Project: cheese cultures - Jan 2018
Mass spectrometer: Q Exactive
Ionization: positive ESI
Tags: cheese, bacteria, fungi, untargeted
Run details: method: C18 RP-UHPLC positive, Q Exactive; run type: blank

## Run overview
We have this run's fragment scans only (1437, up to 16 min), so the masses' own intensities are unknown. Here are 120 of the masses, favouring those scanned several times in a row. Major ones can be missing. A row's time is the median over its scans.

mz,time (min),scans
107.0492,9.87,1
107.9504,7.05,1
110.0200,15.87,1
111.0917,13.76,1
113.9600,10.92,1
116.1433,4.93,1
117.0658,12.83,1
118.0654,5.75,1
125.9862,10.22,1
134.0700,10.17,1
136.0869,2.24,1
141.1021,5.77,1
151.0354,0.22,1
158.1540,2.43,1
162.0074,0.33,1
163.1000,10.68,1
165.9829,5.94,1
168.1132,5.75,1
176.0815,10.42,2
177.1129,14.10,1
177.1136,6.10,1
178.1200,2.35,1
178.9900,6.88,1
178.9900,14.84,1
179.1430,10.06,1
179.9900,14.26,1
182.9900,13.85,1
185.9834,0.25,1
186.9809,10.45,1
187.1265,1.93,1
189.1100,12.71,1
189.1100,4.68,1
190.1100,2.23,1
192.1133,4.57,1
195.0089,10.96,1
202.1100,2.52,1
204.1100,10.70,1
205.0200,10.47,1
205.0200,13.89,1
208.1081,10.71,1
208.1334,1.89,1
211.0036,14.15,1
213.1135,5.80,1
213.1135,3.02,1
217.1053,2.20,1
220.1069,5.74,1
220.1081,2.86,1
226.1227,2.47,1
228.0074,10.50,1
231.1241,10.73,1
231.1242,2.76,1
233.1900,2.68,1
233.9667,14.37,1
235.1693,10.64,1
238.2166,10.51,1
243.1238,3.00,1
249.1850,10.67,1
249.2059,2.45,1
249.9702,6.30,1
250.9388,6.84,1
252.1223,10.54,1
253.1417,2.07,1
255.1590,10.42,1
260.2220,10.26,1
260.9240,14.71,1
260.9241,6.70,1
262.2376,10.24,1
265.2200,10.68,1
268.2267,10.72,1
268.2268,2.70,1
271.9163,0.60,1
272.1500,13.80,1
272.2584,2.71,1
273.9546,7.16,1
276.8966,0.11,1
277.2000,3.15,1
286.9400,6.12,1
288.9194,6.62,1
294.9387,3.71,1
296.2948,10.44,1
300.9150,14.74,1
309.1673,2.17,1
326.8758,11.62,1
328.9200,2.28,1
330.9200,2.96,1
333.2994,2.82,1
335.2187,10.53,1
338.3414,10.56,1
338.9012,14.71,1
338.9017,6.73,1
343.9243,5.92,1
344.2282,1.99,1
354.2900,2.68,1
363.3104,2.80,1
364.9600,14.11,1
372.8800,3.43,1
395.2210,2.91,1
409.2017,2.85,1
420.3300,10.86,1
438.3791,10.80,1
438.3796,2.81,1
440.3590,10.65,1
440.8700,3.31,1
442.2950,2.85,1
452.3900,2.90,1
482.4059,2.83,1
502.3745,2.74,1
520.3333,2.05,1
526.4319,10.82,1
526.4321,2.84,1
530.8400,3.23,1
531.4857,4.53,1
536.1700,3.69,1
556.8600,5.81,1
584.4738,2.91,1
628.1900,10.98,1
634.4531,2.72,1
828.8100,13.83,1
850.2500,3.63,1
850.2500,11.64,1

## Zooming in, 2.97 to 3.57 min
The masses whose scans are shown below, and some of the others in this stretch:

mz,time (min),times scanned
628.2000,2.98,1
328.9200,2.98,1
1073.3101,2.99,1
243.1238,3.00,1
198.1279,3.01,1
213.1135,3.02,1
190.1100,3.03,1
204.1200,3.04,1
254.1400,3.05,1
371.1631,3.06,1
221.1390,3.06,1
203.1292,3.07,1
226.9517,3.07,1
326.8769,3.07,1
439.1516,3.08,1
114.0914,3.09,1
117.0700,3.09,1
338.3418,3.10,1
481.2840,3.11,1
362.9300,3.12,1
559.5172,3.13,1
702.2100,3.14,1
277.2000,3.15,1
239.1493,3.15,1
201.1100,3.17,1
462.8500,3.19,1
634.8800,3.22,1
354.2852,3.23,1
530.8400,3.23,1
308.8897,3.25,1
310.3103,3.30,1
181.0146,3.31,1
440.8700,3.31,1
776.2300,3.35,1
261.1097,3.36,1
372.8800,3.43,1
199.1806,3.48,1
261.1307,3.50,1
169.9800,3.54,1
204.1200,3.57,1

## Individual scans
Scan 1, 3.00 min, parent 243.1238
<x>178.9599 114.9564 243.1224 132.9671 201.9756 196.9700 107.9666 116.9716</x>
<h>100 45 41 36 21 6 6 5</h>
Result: Likely inorganic or metal-containing ion. Confidence 0.80.

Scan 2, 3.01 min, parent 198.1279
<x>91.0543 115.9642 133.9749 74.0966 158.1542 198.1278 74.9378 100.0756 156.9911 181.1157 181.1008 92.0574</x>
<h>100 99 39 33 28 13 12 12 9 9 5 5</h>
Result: Composition C14H16N+; not identified further. Much of the strong signal is not assigned to this ion.

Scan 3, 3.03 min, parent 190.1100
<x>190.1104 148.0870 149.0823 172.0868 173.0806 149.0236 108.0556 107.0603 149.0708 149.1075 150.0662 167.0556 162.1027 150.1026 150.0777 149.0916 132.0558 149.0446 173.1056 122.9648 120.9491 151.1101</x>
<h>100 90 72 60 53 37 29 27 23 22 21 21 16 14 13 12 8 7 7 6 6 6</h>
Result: No confident formula. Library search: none.

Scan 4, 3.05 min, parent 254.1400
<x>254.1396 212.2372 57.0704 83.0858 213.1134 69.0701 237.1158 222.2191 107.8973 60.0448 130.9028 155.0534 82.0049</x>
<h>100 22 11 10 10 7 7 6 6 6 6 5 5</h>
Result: No confident formula. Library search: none.

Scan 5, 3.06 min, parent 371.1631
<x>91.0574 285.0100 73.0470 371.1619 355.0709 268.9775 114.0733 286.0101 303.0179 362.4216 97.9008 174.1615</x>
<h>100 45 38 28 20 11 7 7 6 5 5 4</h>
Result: Likely siloxane background ion. Confidence 0.95.

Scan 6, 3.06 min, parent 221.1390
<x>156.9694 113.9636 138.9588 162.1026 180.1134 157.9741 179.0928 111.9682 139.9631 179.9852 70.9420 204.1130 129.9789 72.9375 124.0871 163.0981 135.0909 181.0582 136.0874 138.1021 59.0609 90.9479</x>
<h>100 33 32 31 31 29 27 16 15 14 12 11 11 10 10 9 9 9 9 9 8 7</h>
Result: Mass differences fit NH3 to 204.1130, C3H6 to 179.0928. No confident formula. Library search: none.

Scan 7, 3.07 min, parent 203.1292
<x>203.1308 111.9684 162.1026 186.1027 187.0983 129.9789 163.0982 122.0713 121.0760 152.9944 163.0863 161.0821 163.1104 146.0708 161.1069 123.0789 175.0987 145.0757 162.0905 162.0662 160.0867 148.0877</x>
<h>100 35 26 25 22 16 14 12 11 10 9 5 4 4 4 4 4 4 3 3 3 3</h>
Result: Mass differences fit NH3 to 186.1027, C2H4 to 175.0987, C3H6 to 161.0821. No confident formula. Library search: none.

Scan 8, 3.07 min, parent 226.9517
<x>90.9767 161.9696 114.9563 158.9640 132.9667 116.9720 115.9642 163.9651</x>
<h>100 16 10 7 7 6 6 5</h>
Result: Likely salt cluster ion. Confidence 0.80.

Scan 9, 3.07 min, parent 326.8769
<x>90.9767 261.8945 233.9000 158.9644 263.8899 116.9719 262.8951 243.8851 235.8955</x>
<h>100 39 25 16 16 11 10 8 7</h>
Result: Likely inorganic or metal-containing ion. Confidence 0.80.

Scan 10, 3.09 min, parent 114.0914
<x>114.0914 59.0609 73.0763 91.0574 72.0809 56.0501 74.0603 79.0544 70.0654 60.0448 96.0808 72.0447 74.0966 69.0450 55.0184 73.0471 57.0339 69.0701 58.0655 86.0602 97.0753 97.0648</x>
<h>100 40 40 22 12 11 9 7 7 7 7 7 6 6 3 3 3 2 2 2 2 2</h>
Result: Ion C6H12NO+, likely [M+H]+ of C6H11NO; structure open.

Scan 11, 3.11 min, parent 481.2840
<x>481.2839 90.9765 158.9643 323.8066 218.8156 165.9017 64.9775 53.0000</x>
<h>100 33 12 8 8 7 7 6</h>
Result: Tentative composition C28H43NaO3P+. Another ion of the same compound would help confirm this.

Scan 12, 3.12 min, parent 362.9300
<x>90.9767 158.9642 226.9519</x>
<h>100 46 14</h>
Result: Likely salt cluster ion. Confidence 0.97.

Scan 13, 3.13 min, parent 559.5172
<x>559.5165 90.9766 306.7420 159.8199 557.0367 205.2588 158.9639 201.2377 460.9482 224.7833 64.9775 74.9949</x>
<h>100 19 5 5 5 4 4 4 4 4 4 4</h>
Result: Likely inorganic or metal-containing ion. Confidence 0.65.

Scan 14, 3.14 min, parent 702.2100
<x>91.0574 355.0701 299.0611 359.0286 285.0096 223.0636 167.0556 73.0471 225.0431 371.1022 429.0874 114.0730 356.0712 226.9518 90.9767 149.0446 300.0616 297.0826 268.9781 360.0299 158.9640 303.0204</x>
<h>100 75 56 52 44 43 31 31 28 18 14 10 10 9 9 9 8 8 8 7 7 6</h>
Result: Likely siloxane background ion. Confidence 0.95.

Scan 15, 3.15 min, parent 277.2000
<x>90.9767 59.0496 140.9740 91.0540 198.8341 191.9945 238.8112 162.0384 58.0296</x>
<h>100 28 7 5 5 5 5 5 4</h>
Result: No confident formula. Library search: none.

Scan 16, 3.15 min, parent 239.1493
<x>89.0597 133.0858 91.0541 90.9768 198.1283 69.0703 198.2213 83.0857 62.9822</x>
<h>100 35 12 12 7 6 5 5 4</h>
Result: [M+H]+ of C10H22O6; best candidate, uncertain: pentaethylene glycol, OCCOCCOCCOCCOCCO. Confidence 0.52.
Possible structures for C10H22O6 [M+H]+ (probability): pentaethylene glycol, OCCOCCOCCOCCOCCO (52%) | not listed (48%)
Assigned peaks: 133.0858 C6H13O3+ | 91.0541 C7H7+ | 89.0597 C4H9O2+ | 83.0857 C6H11+ | 69.0703 C5H9+

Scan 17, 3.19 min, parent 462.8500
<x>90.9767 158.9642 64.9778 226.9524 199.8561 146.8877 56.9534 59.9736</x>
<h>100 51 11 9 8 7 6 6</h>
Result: Reads as salt cluster ion (C4H8O10Cl2Na6K+). Confidence 0.87.

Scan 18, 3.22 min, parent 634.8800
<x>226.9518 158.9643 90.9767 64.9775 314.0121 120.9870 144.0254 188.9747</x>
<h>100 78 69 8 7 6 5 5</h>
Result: Likely salt cluster ion. Confidence 0.80.

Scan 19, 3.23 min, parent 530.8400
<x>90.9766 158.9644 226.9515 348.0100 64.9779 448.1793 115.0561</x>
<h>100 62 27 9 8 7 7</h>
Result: Reads as salt cluster ion (C5H9O12Cl2Na7K+). Confidence 0.85.

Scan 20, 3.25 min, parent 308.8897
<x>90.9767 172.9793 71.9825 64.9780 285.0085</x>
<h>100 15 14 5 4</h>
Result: Likely inorganic or metal-containing ion. Confidence 0.65.

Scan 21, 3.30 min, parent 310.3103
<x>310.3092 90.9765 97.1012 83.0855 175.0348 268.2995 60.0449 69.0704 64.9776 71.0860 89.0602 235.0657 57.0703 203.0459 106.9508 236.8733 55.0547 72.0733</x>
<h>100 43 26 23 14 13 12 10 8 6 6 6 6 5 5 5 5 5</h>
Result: Ion C20H40NO+, likely [M+H]+ of C20H39NO; structure open. Confidence 0.83.
Possible structures for C20H39NO [M+H]+ (probability): N-[(Z)-octadec-9-enyl]acetamide, CCCCCCCCC=CCCCCCCCCNC(C)=O (33%) | not listed (67%)
Assigned peaks: 310.3092 precursor | 268.2995 C18H38N+ loss of C2H2O | 97.1012 C7H13+ | 83.0855 C6H11+ | 71.0860 C5H11+ | 69.0704 C5H9+ | 60.0449 C2H6NO+ | 57.0703 C4H9+ | 55.0547 C4H7+

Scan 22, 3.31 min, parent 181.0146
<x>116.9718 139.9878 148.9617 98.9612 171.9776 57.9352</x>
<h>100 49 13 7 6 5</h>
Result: Likely inorganic or metal-containing ion. Confidence 0.80.

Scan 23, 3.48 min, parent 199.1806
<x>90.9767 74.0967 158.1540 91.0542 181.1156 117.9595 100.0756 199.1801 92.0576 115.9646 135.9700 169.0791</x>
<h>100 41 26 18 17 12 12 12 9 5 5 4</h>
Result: Tentative composition C11H23N2O+. Much of the strong signal is not assigned to this ion.

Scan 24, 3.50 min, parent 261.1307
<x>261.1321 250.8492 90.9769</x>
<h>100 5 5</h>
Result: Tentative composition C10H22NaO6+. Another ion of the same compound would help confirm this.

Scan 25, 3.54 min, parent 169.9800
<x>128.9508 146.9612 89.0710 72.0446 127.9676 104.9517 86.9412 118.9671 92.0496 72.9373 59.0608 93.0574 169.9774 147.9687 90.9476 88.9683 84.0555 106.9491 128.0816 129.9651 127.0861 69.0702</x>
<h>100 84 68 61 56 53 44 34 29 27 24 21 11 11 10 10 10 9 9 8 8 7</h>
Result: Likely inorganic or metal-containing ion. Confidence 0.80.

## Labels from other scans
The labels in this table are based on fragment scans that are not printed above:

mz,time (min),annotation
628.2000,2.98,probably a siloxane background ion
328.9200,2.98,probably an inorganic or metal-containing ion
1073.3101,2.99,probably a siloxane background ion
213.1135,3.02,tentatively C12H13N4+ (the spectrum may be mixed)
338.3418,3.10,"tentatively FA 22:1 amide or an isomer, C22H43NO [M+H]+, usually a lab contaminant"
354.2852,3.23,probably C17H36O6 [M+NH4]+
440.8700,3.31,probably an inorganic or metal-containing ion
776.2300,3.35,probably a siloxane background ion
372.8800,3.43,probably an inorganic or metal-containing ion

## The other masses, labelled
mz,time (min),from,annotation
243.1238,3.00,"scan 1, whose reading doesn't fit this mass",unlabelled
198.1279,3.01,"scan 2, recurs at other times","probably C14H16N+ (the spectrum may be mixed) (perhaps background, or a peak's tail)"
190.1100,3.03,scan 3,unlabelled
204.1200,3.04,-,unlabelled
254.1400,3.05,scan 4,unlabelled
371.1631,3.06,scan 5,probably a siloxane background ion
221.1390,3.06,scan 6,unlabelled
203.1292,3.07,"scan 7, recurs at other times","unlabelled (perhaps background, or a peak's tail)"
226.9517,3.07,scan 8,probably a salt cluster ion
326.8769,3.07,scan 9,probably an inorganic or metal-containing ion
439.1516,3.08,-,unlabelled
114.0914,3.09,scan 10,probably C6H11NO [M+H]+
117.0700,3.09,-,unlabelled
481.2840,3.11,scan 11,tentatively C28H43NaO3P+
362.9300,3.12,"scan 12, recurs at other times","probably a salt cluster ion (perhaps background, or a peak's tail)"
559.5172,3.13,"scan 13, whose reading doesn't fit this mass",unlabelled
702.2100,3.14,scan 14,probably a siloxane background ion
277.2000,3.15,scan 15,unlabelled
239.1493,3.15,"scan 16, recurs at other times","tentatively pentaethylene glycol, C10H22O6 [M+H]+, usually a lab contaminant (perhaps background, or a peak's tail)"
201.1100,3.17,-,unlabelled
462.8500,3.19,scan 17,probably a salt cluster ion
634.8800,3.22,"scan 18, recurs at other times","probably a salt cluster ion (perhaps background, or a peak's tail)"
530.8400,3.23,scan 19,probably a salt cluster ion
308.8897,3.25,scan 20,probably an inorganic or metal-containing ion
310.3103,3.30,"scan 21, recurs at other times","probably C20H39NO [M+H]+ (perhaps background, or a peak's tail)"
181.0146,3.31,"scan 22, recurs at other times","probably an inorganic or metal-containing ion (perhaps background, or a peak's tail)"
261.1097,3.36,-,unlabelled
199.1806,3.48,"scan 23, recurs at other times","tentatively C11H23N2O+ (the spectrum may be mixed) (perhaps background, or a peak's tail)"
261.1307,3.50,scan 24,tentatively C10H22NaO6+
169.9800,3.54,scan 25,probably an inorganic or metal-containing ion
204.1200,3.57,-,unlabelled